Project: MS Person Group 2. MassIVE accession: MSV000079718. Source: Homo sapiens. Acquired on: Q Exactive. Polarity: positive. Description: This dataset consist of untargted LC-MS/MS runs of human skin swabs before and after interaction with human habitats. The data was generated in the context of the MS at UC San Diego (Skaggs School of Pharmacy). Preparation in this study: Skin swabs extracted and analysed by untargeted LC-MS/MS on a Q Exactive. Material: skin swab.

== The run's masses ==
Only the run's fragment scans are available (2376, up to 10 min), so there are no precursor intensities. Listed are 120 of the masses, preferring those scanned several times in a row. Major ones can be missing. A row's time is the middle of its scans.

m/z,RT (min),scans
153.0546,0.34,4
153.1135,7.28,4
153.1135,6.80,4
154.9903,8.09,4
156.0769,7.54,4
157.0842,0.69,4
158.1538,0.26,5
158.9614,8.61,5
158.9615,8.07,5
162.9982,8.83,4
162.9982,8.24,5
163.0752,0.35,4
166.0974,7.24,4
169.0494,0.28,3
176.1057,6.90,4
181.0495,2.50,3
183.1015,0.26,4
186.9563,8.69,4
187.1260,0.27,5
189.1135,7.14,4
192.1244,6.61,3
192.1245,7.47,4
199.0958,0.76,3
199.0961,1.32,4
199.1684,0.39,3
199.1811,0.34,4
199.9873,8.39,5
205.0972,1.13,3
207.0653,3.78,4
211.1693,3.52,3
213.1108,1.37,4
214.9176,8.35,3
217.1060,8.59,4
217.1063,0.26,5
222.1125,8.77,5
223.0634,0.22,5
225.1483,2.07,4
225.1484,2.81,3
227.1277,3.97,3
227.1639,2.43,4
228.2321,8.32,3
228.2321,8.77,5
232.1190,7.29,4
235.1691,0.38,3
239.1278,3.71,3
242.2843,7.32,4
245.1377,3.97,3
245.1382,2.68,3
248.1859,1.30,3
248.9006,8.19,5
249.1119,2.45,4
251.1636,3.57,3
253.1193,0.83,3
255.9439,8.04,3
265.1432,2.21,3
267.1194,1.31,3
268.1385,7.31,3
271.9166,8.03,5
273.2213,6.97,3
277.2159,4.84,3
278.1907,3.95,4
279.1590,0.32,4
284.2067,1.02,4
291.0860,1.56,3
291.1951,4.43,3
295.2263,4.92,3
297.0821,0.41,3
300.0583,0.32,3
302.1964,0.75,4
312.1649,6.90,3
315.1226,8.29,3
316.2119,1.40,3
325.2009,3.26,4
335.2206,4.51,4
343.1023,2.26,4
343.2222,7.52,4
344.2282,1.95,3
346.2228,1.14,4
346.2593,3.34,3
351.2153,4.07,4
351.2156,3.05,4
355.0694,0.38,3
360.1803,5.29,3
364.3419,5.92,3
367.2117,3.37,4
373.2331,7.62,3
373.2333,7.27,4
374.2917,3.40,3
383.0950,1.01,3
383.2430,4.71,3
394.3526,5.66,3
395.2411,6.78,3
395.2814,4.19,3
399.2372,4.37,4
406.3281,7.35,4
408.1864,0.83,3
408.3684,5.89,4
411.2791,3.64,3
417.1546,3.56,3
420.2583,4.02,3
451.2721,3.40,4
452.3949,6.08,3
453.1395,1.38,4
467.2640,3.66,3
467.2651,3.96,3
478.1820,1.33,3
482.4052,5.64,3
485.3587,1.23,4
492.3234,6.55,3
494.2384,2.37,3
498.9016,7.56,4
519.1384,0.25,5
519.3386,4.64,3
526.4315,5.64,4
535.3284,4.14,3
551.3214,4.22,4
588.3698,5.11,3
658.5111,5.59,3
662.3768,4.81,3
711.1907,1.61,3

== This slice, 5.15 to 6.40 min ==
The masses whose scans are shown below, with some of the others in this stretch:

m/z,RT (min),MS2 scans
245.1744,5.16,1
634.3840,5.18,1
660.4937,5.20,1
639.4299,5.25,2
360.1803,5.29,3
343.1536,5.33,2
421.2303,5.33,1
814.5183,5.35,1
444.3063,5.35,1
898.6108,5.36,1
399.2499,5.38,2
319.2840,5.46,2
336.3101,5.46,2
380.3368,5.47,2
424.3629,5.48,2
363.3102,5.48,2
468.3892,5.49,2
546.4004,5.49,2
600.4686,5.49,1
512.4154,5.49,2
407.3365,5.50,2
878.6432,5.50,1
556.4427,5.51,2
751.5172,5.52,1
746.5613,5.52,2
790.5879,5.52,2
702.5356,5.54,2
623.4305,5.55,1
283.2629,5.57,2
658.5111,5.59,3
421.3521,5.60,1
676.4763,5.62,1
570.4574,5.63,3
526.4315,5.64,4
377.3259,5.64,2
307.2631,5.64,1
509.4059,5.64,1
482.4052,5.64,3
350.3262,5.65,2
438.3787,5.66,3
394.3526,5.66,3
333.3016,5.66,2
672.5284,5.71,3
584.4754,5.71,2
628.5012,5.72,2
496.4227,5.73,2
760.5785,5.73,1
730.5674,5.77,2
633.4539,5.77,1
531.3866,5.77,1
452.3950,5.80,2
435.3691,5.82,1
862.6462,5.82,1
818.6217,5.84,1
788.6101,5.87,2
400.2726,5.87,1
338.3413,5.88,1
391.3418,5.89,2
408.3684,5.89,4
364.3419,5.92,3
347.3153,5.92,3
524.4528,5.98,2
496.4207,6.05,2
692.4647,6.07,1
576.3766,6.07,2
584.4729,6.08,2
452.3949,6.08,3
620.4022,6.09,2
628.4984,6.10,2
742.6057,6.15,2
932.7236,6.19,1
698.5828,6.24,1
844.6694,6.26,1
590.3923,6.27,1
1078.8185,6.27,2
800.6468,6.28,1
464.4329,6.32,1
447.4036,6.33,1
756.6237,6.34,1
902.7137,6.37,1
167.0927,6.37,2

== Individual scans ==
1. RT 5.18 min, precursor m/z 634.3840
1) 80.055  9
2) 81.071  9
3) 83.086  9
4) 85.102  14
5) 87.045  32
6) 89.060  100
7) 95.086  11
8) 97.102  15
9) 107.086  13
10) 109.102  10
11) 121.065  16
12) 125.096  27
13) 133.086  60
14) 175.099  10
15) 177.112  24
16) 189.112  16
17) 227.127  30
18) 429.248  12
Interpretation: Low-mass fragments fit 133.086 C6H13O3+, 121.065 C8H9O+, 109.102 C8H13+, 107.086 C8H11+, 97.102 C7H13+, 95.086 C7H11+, 89.060 C4H9O2+, 87.045 C4H7O2+, 85.102 C6H13+, 83.086 C6H11+, 81.071 C6H9+. Possible markers: 133.086 (polyethylene glycol unit), 89.060 (polyethylene glycol unit).

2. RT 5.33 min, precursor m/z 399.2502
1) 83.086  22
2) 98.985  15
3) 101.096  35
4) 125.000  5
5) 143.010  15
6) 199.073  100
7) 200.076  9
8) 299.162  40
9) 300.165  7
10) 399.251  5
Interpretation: Putatively Tri(butoxyethyl)phosphate (C18H39O7P, [M+H]+): CCCCOCCOP(=O)(OCCOCCCC)OCCOCCCC.
Fragment ions:
- 399.251 C18H40O7P+ (precursor)
- 299.162 C12H28O6P+ (*OP(=O)(OCCOCCCC)OCCOCCCC)
- 199.073 C6H16O5P+
- 143.010 C2H8O5P+
- 125.000 C2H6O4P+
- 101.096 C6H13O+ (*CCOCCCC)
- 98.985 H4O4P+
- 83.086 C6H11+

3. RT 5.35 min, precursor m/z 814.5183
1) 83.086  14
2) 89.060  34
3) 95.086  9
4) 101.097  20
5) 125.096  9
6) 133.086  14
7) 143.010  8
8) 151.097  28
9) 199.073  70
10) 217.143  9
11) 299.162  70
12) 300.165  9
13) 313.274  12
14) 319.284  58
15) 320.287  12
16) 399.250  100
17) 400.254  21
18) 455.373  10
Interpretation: Appears at about the same time as scan 2, and together they fit one molecule, C18H39O7P, as [M+H]+ there and [2M+NH4]+ here. [2M+NH4]+ of C18H39O7P, probably Tri(butoxyethyl)phosphate, CCCCOCCOP(=O)(OCCOCCCC)OCCOCCCC. This ion alone may not settle the call. (p = 0.73).
Fragment ions:
- 399.250 C18H40O7P+
- 319.284 C18H39O4+
- 313.274 C19H37O3+
- 299.162 C12H28O6P+ (*OP(=O)(OCCOCCCC)OCCOCCCC)
- 217.143 C11H21O4+
- 199.073 C6H16O5P+
- 151.097 C6H15O4+
- 143.010 C2H8O5P+
- 133.086 C6H13O3+
- 101.097 C6H13O+ (*CCOCCCC)
- 95.086 C7H11+
- 89.060 C4H9O2+
- 83.086 C6H11+

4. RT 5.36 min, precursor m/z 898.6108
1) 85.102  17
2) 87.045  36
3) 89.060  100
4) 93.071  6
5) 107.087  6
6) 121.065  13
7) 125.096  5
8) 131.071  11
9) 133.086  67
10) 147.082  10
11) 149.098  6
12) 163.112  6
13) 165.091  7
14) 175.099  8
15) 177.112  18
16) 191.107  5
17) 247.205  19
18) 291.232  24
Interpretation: [M+NH4]+ of C45H84O16; a weak lead is CCCCCCCCCc1ccc(OCCOCCOCCOCCOCCOCCOCCOCCOCCOCCOCCOCCOCCOCCOCCO)cc1 or something close to it. (p = 0.52).
Ranked candidates for C45H84O16 [M+NH4]+:
- CCCCCCCCCc1ccc(OCCOCCOCCOCCOCCOCCOCCOCCOCCOCCOCCOCCOCCOCCOCCO)cc1 39%
- CCC(C)CCC(CC)c1ccc(OCCOCCOCCOCCOCCOCCOCCOCCOCCOCCOCCOCCOCCOCCOCCO)cc1 4%
- other 57%
Fragment ions:
- 291.232 C19H31O2+
- 247.205 C17H27O+
- 191.107 C12H15O2+
- 177.112 C8H17O4+
- 165.091 C10H13O2+
- 163.112 C11H15O+
- 133.086 C6H13O3+
- 131.071 C6H11O3+
- 121.065 C8H9O+
- 89.060 C4H9O2+
- 87.045 C4H7O2+
- 85.102 C6H13+

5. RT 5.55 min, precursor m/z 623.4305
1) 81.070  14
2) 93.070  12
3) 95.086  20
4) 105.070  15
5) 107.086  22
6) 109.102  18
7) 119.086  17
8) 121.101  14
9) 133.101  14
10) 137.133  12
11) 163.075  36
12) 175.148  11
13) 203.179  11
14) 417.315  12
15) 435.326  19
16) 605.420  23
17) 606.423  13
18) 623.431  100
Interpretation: Ion formula C39H59O6+; adduct and structure open. (p = 0.96).
Fragment ions:
- 623.431 C39H59O6+ (precursor)
- 605.420 C39H57O5+ (H2O lost)
- 435.326 C30H43O2+ (C9H16O4 lost)
- 417.315 C30H41O+
- 203.179 C15H23+
- 175.148 C13H19+
- 163.075 C10H11O2+
- 137.133 C10H17+
- 133.101 C10H13+
- 121.101 C9H13+
- 119.086 C9H11+
- 109.102 C8H13+
- 107.086 C8H11+
- 105.070 C8H9+
- 95.086 C7H11+
- 93.070 C7H9+
- 81.070 C6H9+

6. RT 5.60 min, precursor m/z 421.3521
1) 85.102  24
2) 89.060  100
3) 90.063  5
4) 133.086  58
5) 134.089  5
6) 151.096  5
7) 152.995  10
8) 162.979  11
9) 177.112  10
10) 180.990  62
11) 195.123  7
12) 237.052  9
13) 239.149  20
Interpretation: Likely formula C23H48O6 ([M+H]+, ion C23H49O6+). (p = 0.99).
Fragment ions:
- 239.149 C10H23O6+ (C13H26 lost)
- 195.123 C8H19O5+
- 151.096 C6H15O4+
- 85.102 C6H13+

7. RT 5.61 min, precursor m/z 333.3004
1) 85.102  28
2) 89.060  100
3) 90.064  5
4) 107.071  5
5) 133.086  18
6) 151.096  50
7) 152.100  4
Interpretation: Ion formula C19H41O4+; adduct and structure open. (p = 1.00).
Fragment ions:
- 151.096 C6H15O4+ (C13H26 lost)
- 107.071 C4H11O3+
- 85.102 C6H13+

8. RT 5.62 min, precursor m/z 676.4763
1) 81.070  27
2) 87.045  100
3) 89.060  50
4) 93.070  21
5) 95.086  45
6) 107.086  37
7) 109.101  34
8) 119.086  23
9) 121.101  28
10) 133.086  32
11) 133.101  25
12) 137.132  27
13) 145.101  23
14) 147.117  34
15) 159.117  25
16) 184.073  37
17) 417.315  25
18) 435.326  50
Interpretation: Low-mass fragments fit 159.117 C12H15+, 147.117 C11H15+, 145.101 C11H13+, 137.132 C10H17+, 133.101 C10H13+, 133.086 C6H13O3+, 121.101 C9H13+, 119.086 C9H11+, 109.101 C8H13+, 107.086 C8H11+, 95.086 C7H11+, 93.070 C7H9+, 89.060 C4H9O2+, 87.045 C4H7O2+, 81.070 C6H9+. Possible markers: 133.086 (polyethylene glycol unit), 89.060 (polyethylene glycol unit).

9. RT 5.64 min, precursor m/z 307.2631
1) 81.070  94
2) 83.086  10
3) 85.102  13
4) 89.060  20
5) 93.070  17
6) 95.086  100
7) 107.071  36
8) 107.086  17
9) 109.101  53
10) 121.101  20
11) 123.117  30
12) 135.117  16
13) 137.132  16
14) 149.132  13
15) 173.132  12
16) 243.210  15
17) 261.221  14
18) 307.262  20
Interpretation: Ion formula C20H35O2+; adduct and structure open. (p = 1.00).
Fragment ions:
- 307.262 C20H35O2+ (precursor)
- 261.221 C18H29O+ (C2H6O lost)
- 243.210 C18H27+
- 149.132 C11H17+ (C9H18O2 lost)
- 137.132 C10H17+ (C10H18O2 lost)
- 135.117 C10H15+ (C10H20O2 lost)
- 123.117 C9H15+ (C11H20O2 lost)
- 121.101 C9H13+ (C11H22O2 lost)
- 109.101 C8H13+ (C12H22O2 lost)
- 107.086 C8H11+
- 95.086 C7H11+
- 93.070 C7H9+
- 85.102 C6H13+
- 83.086 C6H11+
- 81.070 C6H9+

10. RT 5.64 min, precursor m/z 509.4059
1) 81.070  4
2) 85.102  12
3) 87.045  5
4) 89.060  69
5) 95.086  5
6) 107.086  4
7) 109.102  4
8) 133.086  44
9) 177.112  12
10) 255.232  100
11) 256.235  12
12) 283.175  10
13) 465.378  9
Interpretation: Likely formula C27H56O8 ([M+H]+, ion C27H57O8+). (p = 0.92).
Ranked candidates for C27H56O8 [M+H]+:
- CCCCCCCCCCCCCOCCOCCOCCOCCOCCOCCOCCO 11%
- CC(C)CCCCCCCCCCOCCOCCOCCOCCOCCOCCOCCO 5%
- other 84%
Fragment ions:
- 465.378 C25H53O7+ (C2H4O lost)
- 283.175 C12H27O7+
- 255.232 C16H31O2+
- 109.102 C8H13+
- 107.086 C8H11+
- 95.086 C7H11+
- 87.045 C4H7O2+
- 85.102 C6H13+
- 81.070 C6H9+

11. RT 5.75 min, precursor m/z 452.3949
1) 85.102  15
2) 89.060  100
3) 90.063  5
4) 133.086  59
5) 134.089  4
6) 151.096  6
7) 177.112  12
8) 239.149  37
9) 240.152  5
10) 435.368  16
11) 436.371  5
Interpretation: [M+NH4]+ of C24H50O6; probably CCCCCCCCCCCCCCOCCOCCOCCOCCOCCO or a near isomer. (p = 0.73). Likely class: Organooxygen compounds.
Fragment ions:
- 435.368 C24H51O6+ (NH3 lost)
- 239.149 C10H23O6+
- 151.096 C6H15O4+
- 85.102 C6H13+

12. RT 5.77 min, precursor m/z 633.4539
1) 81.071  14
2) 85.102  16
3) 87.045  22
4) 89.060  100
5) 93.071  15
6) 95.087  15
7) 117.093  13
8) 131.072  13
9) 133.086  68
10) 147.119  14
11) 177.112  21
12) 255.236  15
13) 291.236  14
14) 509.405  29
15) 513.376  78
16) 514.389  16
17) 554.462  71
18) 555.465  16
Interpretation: Likely formula C32H66O10 ([M+Na]+, ion C32H66NaO10+). This ion alone may not settle the call. (p = 0.92).
Fragment ions:
- 513.376 C27H54NaO7+ (C5H12O3 lost)
- 509.405 C27H57O8+ (C5H9NaO2 lost)
- 177.112 C8H17O4+
- 133.086 C6H13O3+
- 89.060 C4H9O2+
- 87.045 C4H7O2+
- 85.102 C6H13+

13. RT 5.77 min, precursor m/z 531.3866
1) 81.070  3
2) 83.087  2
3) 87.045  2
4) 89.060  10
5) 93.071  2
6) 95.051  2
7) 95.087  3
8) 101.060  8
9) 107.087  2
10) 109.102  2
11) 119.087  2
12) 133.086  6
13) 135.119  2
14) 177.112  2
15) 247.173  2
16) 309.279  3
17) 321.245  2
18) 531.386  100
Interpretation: Ion formula C27H56NaO8+; adduct and structure open. This ion alone may not settle the call.

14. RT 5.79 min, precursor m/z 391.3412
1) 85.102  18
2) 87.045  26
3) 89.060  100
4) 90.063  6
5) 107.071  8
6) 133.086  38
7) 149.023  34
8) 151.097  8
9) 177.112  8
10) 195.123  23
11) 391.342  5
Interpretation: Ion formula C22H47O5+; adduct and structure open. (p = 1.00).
Fragment ions:
- 391.342 C22H47O5+ (precursor)
- 195.123 C8H19O5+ (C14H28 lost)
- 151.097 C6H15O4+
- 107.071 C4H11O3+
- 87.045 C4H7O2+
- 85.102 C6H13+

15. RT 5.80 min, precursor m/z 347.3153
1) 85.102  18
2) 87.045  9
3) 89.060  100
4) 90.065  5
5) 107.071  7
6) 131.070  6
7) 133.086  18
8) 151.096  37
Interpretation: Ion formula C20H43O4+; adduct and structure open. (p = 1.00).
Fragment ions:
- 151.096 C6H15O4+ (C14H28 lost)
- 131.070 C6H11O3+
- 107.071 C4H11O3+
- 87.045 C4H7O2+
- 85.102 C6H13+

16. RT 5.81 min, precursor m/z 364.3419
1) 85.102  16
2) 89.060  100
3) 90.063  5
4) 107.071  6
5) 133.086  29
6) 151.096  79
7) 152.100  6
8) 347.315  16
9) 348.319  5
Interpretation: [M+NH4]+ of C20H42O4; a weak lead is 2-[2-(2-tetradecoxyethoxy)ethoxy]ethanol, CCCCCCCCCCCCCCOCCOCCOCCO or something close to it. (p = 0.61).
Fragment ions:
- 347.315 C20H43O4+ (NH3 lost)
- 151.096 C6H15O4+
- 107.071 C4H11O3+
- 85.102 C6H13+

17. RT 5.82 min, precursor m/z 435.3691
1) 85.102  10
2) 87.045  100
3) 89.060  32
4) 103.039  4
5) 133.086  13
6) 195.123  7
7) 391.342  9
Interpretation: Appears at about the same time as scan 11, and the two masses fit one molecule, C24H50O6, as [M+NH4]+ there and [M+H]+ here. So this ion is probably C24H51O6+.
Ranked candidates for C24H50O6 [M+H]+:
- CCCCCCCCCCCCCCOCCOCCOCCOCCOCCO 43%
- other 57%
Fragment ions:
- 391.342 C22H47O5+ (C2H4O lost)
- 195.123 C8H19O5+
- 103.039 C4H7O3+
- 87.045 C4H7O2+
- 85.102 C6H13+

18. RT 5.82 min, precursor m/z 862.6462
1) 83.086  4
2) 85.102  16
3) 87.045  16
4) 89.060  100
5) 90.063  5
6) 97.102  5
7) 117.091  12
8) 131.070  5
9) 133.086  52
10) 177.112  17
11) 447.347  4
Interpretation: Likely formula C43H88O15 ([M+NH4]+, ion C43H92NO15+). (p = 0.96).
Fragment ions:
- 447.347 C28H47O4+
- 177.112 C8H17O4+
- 133.086 C6H13O3+
- 131.070 C6H11O3+
- 117.091 C6H13O2+
- 97.102 C7H13+
- 89.060 C4H9O2+
- 87.045 C4H7O2+
- 85.102 C6H13+
- 83.086 C6H11+

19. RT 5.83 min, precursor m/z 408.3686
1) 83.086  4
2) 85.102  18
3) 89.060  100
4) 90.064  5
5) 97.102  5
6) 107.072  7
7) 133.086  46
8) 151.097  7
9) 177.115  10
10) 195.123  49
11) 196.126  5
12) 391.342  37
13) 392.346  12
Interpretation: [M+NH4]+ of C22H46O5; a weak lead is 2-[2-[2-(2-tetradecoxyethoxy)ethoxy]ethoxy]ethanol, CCCCCCCCCCCCCCOCCOCCOCCOCCO or something close to it. (p = 0.69).
Fragment ions:
- 391.342 C22H47O5+ (NH3 lost)
- 195.123 C8H19O5+
- 151.097 C6H15O4+
- 97.102 C7H13+
- 85.102 C6H13+
- 83.086 C6H11+

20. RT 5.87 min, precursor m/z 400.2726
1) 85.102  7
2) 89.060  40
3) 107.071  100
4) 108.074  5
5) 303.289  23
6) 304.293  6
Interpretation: [M+NH4]+ of C18H38O6S; a weak lead is 2-(2-tetradecoxyethoxy)ethyl hydrogen sulfate, CCCCCCCCCCCCCCOCCOCCOS(=O)(=O)O or something close to it. (p = 0.61).
Fragment ions:
- 303.289 C18H39O3+ (H3NO3S lost)
- 107.071 C4H11O3+
- 89.060 C4H9O2+
- 85.102 C6H13+

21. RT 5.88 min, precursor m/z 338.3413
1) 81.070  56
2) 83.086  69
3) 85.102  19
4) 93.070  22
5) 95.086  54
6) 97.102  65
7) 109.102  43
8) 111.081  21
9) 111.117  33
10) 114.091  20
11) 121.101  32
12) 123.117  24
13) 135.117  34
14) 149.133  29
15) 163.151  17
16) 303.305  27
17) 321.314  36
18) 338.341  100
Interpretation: Ion formula C22H44NO+; adduct and structure open. (p = 1.00).
Fragment ions:
- 338.341 C22H44NO+ (precursor)
- 321.314 C22H41O+ (NH3 lost)
- 303.305 C22H39+ (H2O + NH3 lost)
- 149.133 C11H17+
- 135.117 C10H15+
- 123.117 C9H15+
- 121.101 C9H13+
- 114.091 C6H12NO+
- 111.117 C8H15+
- 111.081 C7H11O+
- 109.102 C8H13+
- 97.102 C7H13+
- 95.086 C7H11+
- 93.070 C7H9+
- 85.102 C6H13+
- 83.086 C6H11+
- 81.070 C6H9+

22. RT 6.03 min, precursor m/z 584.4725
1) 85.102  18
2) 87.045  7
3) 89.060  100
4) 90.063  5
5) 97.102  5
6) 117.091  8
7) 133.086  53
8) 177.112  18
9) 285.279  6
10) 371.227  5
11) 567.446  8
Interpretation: Ion formula C30H66NO9+; adduct and structure open. (p = 1.00).
Fragment ions:
- 567.446 C30H63O9+ (NH3 lost)
- 371.227 C16H35O9+
- 285.279 C18H37O2+
- 177.112 C8H17O4+
- 133.086 C6H13O3+
- 117.091 C6H13O2+
- 97.102 C7H13+
- 89.060 C4H9O2+
- 87.045 C4H7O2+
- 85.102 C6H13+

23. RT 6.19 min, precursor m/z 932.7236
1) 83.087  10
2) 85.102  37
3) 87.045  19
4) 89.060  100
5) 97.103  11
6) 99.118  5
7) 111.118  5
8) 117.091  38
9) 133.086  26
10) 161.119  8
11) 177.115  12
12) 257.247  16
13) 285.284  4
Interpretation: Best ion formula, uncertain: C48H102NO15+. (p = 0.72).
Fragment ions:
- 257.247 C16H33O2+
- 177.115 C11H15NO+•
- 133.086 C6H13O3+
- 117.091 C6H13O2+
- 89.060 C4H9O2+
- 87.045 C4H7O2+
- 85.102 C6H13+

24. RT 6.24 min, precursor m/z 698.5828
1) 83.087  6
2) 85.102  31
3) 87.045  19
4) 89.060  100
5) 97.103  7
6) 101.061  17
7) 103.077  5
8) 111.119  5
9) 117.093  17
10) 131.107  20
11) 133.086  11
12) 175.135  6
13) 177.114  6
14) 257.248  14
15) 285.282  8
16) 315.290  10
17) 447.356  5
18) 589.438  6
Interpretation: Low-mass fragments fit 133.086 C6H13O3+, 131.107 C7H15O2+, 89.060 C4H9O2+, 85.102 C6H13+. Possible markers: 89.060 (polyethylene glycol unit).

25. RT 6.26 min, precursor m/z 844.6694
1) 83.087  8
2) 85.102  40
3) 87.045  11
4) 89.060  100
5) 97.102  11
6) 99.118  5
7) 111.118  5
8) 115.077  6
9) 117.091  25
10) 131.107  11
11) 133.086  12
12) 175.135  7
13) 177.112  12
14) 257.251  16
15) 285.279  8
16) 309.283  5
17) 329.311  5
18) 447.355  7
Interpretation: Likely formula C44H90O13 ([M+NH4]+, ion C44H94NO13+). (p = 0.93).
Ranked candidates for C44H90O13 [M+NH4]+:
- CCCCCCCCCCCCCCOCC(C)OCC(C)OCC(C)OCC(C)OCC(C)OCC(C)OCCOCCOCCOCCOCCOCCO 11%
- other 89%
Fragment ions:
- 285.279 C18H37O2+
- 131.107 C7H15O2+
- 117.091 C6H13O2+
- 97.102 C7H13+
- 87.045 C4H7O2+
- 85.102 C6H13+

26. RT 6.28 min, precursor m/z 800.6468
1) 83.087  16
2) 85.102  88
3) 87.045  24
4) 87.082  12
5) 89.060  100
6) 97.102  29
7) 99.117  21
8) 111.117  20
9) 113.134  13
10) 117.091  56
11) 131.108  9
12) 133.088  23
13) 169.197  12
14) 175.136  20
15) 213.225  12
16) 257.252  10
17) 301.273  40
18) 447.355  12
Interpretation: Ion formula C42H90NO12+; adduct and structure open. (p = 0.94).
Fragment ions:
- 301.273 C18H37O3+
- 175.136 C12H17N+•
- 117.091 C6H13O2+
- 111.117 C8H15+
- 99.117 C7H15+
- 97.102 C7H13+
- 87.045 C4H7O2+
- 85.102 C6H13+

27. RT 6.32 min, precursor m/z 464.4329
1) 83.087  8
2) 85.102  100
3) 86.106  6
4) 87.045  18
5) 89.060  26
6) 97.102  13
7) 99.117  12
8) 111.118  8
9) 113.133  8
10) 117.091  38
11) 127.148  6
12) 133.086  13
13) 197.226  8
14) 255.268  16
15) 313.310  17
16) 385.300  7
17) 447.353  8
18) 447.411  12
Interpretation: Likely formula C26H54O5 ([M+NH4]+, ion C26H58NO5+). (p = 0.96).
Ranked candidates for C26H54O5 [M+NH4]+:
- CCCCCCCCCCCCCCOCC(C)OCC(C)OCC(C)OCC(C)O (in silico) 19%
- other 81%
Fragment ions:
- 255.268 C17H35O+
- 197.226 C14H29+
- 127.148 C9H19+
- 117.091 C6H13O2+
- 113.133 C8H17+
- 99.117 C7H15+
- 97.102 C7H13+
- 87.045 C4H7O2+
- 85.102 C6H13+

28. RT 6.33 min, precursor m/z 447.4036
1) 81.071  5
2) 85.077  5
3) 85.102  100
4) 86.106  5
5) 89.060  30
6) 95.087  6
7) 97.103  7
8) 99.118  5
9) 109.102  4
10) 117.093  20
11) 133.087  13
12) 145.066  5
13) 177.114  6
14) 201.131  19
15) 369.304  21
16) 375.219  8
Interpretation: Ion formula C26H55O5+; adduct and structure open. This ion alone may not settle the call. (p = 0.92).
Fragment ions:
- 99.118 C7H15+
- 85.102 C6H13+

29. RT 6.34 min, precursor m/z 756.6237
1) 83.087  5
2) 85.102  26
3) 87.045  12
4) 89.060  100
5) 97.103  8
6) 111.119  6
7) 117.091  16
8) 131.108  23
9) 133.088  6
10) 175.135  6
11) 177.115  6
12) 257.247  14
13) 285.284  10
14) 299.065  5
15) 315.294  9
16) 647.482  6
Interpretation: Low-mass fragments fit 117.091 C6H13O2+, 89.060 C4H9O2+, 85.102 C6H13+. Possible markers: 89.060 (polyethylene glycol unit).

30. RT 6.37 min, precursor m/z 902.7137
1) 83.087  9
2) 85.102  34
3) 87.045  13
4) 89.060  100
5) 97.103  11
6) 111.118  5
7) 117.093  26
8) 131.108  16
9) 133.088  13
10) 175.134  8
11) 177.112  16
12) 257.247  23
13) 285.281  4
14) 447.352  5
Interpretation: Low-mass fragments fit 89.060 C4H9O2+, 85.102 C6H13+. Possible markers: 89.060 (polyethylene glycol unit).

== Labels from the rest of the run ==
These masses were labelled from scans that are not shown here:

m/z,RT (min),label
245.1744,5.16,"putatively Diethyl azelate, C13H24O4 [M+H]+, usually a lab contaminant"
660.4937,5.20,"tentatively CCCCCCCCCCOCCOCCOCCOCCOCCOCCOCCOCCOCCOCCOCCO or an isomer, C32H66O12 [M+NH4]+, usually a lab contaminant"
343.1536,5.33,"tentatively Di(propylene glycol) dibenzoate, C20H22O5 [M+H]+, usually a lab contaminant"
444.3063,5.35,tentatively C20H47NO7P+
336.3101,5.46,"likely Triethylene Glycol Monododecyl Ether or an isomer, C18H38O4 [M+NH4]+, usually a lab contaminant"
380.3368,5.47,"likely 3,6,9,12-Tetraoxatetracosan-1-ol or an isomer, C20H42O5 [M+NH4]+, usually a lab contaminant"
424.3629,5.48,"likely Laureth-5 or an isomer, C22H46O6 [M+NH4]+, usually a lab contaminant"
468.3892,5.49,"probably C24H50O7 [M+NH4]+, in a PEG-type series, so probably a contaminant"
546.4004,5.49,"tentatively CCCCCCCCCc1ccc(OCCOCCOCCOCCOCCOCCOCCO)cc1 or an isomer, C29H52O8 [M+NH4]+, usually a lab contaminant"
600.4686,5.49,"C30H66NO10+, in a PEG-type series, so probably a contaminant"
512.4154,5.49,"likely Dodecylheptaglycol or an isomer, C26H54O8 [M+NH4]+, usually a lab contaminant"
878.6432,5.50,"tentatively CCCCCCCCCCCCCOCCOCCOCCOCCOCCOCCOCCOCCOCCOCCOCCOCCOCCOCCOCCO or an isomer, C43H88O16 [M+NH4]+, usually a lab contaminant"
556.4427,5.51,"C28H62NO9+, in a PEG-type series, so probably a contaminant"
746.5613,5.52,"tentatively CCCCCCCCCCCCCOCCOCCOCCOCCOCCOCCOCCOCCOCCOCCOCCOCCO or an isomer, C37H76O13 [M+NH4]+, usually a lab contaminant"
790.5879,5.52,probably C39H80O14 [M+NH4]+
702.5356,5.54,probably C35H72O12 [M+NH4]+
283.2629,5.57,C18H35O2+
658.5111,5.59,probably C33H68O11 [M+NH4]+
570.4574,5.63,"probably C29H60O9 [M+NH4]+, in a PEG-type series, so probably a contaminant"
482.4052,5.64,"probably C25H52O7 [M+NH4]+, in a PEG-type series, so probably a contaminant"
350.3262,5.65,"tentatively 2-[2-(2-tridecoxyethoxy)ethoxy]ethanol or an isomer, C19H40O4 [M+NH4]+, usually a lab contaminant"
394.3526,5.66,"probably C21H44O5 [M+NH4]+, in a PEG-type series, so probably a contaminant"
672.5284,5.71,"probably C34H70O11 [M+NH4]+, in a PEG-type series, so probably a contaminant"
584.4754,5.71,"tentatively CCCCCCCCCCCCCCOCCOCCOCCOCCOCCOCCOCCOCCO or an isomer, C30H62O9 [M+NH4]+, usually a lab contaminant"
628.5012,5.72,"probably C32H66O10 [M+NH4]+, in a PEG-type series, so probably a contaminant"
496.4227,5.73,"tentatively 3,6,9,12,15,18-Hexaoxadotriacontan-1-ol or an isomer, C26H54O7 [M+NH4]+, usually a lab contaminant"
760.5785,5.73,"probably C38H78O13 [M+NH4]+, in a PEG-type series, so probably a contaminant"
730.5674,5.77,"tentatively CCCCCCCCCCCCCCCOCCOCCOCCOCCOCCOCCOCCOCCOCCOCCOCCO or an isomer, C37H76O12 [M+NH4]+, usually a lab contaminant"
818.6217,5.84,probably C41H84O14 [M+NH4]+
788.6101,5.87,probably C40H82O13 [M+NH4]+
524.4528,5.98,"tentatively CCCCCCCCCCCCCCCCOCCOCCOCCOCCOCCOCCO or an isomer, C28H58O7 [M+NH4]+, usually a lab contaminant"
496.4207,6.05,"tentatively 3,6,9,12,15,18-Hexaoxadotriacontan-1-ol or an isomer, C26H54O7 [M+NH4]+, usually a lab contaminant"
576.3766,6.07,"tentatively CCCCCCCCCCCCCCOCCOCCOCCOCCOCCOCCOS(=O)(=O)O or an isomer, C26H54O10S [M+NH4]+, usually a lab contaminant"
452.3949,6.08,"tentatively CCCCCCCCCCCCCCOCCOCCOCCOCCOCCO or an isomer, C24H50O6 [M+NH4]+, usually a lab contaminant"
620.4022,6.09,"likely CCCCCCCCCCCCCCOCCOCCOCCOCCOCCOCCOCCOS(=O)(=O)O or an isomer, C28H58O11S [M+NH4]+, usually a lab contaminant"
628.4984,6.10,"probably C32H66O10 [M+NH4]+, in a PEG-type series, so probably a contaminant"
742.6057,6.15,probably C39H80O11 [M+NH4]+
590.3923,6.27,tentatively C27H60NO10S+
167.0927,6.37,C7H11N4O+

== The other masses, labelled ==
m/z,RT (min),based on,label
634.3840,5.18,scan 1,unlabelled
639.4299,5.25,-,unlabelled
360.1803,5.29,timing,"probably [M+NH4]+ of the molecule that gives 343.1536 (tentatively Di(propylene glycol) dibenzoate), usually a lab contaminant"
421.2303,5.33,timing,"probably [M+Na]+ of the molecule that gives 399.2499 (putatively Tri(butoxyethyl)phosphate), usually a lab contaminant"
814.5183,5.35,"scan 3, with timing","probably [2M+NH4]+ of the molecule that gives 399.2499 (putatively Tri(butoxyethyl)phosphate), usually a lab contaminant"
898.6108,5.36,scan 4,"tentatively CCCCCCCCCc1ccc(OCCOCCOCCOCCOCCOCCOCCOCCOCCOCCOCCOCCOCCOCCOCCO)cc1 or an isomer, C45H84O16 [M+NH4]+, usually a lab contaminant"
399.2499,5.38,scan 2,"putatively Tri(butoxyethyl)phosphate, C18H39O7P [M+H]+, usually a lab contaminant"
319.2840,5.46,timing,"probably [M+H]+ of the molecule that gives 336.3101 (likely Triethylene Glycol Monododecyl Ether or an isomer), usually a lab contaminant"
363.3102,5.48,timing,"probably [M+H]+ of the molecule that gives 380.3368 (likely 3,6,9,12-Tetraoxatetracosan-1-ol or an isomer), usually a lab contaminant"
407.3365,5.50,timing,"probably [M+H]+ of the molecule that gives 424.3629 (likely Laureth-5 or an isomer), usually a lab contaminant"
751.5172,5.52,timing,"probably [M+Na]+ of the molecule that gives 746.5613 (C37H76O13), usually a lab contaminant"
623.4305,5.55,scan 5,C39H59O6+
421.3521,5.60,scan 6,"probably C23H48O6 [M+H]+, in a PEG-type series, so probably a contaminant"
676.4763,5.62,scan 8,unlabelled
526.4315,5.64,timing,"probably [M+NH4]+ of the molecule that gives 509.4059 (C27H56O8), in a PEG-type series, so probably a contaminant"
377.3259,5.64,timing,"probably [M+H]+ of the molecule that gives 394.3526 (C21H44O5), in a PEG-type series, so probably a contaminant"
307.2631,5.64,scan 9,C20H35O2+
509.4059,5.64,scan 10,"probably C27H56O8 [M+H]+, in a PEG-type series, so probably a contaminant"
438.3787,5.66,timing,"probably [M+NH4]+ of the molecule that gives 421.3521 (C23H48O6), in a PEG-type series, so probably a contaminant"
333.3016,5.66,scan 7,C19H41O4+
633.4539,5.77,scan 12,probably C32H66O10 [M+Na]+
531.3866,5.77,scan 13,probably C27H56NaO8+
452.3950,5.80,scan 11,"likely CCCCCCCCCCCCCCOCCOCCOCCOCCOCCO or an isomer, C24H50O6 [M+NH4]+, usually a lab contaminant"
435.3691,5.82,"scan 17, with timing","probably [M+H]+ of the molecule that gives 452.3950 (likely CCCCCCCCCCCCCCOCCOCCOCCOCCOCCO or an isomer), usually a lab contaminant"
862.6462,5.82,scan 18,probably C43H88O15 [M+NH4]+
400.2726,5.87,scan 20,"tentatively 2-(2-tetradecoxyethoxy)ethyl hydrogen sulfate or an isomer, C18H38O6S [M+NH4]+, usually a lab contaminant"
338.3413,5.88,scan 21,C22H44NO+
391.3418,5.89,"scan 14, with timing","probably [M+H]+ of the molecule that gives 408.3684 (C22H46O5), usually a lab contaminant"
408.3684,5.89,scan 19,"tentatively 2-[2-[2-(2-tetradecoxyethoxy)ethoxy]ethoxy]ethanol or an isomer, C22H46O5 [M+NH4]+, usually a lab contaminant"
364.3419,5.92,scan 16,"tentatively 2-[2-(2-tetradecoxyethoxy)ethoxy]ethanol or an isomer, C20H42O4 [M+NH4]+, usually a lab contaminant"
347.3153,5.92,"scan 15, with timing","probably [M+H]+ of the molecule that gives 364.3419 (tentatively 2-[2-(2-tetradecoxyethoxy)ethoxy]ethanol or an isomer), usually a lab contaminant"
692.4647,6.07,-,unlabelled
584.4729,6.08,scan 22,"C30H66NO9+, in a PEG-type series, so probably a contaminant"
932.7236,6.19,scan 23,tentatively C48H102NO15+
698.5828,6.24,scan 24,unlabelled
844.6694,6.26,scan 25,probably C44H90O13 [M+NH4]+
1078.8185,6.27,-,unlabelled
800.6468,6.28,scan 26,C42H90NO12+
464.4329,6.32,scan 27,probably C26H54O5 [M+NH4]+
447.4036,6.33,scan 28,probably C26H55O5+
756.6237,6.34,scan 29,unlabelled
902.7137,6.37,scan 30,unlabelled

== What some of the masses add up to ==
- At 5.33 min, 2 masses probably come from one molecule, tentatively Di(propylene glycol) dibenzoate (C20H22O5), usually a lab contaminant: 343.1536 [M+H]+ and 360.1803 [M+NH4]+.
- At 5.38 min, 3 masses probably come from one molecule, putatively Tri(butoxyethyl)phosphate (C18H39O7P), usually a lab contaminant: 399.2499 [M+H]+, 421.2303 [M+Na]+ and 814.5183 [2M+NH4]+.
- At 5.46 min, 2 masses probably come from one molecule, likely Triethylene Glycol Monododecyl Ether or an isomer (C18H38O4), usually a lab contaminant: 336.3101 [M+NH4]+ and 319.2840 [M+H]+.
- At 5.47 min, 2 masses probably come from one molecule, likely 3,6,9,12-Tetraoxatetracosan-1-ol or an isomer (C20H42O5), usually a lab contaminant: 380.3368 [M+NH4]+ and 363.3102 [M+H]+.
- At 5.48 min, 2 masses probably come from one molecule, likely Laureth-5 or an isomer (C22H46O6), usually a lab contaminant: 424.3629 [M+NH4]+ and 407.3365 [M+H]+.
- At 5.52 min, 2 masses probably come from one molecule, tentatively CCCCCCCCCCCCCOCCOCCOCCOCCOCCOCCOCCOCCOCCOCCOCCOCCO or an isomer (C37H76O13), usually a lab contaminant: 746.5613 [M+NH4]+ and 751.5172 [M+Na]+.
- At 5.60 min, 2 masses probably come from one molecule, C23H48O6, in a PEG-type series, so probably a contaminant: 421.3521 [M+H]+ and 438.3787 [M+NH4]+.
- At 5.64 min, 2 masses probably come from one molecule, C27H56O8, in a PEG-type series, so probably a contaminant: 509.4059 [M+H]+ and 526.4315 [M+NH4]+.
- At 5.66 min, 2 masses probably come from one molecule, C21H44O5, in a PEG-type series, so probably a contaminant: 394.3526 [M+NH4]+ and 377.3259 [M+H]+.
- At 5.80 min, 2 masses probably come from one molecule, likely CCCCCCCCCCCCCCOCCOCCOCCOCCOCCO or an isomer (C24H50O6), usually a lab contaminant: 452.3950 [M+NH4]+ and 435.3691 [M+H]+.
- At 5.89 min, 2 masses probably come from one molecule, tentatively 2-[2-[2-(2-tetradecoxyethoxy)ethoxy]ethoxy]ethanol or an isomer (C22H46O5), usually a lab contaminant: 408.3684 [M+NH4]+ and 391.3418 [M+H]+.
- At 5.92 min, 2 masses probably come from one molecule, tentatively 2-[2-(2-tetradecoxyethoxy)ethoxy]ethanol or an isomer (C20H42O4), usually a lab contaminant: 364.3419 [M+NH4]+ and 347.3153 [M+H]+.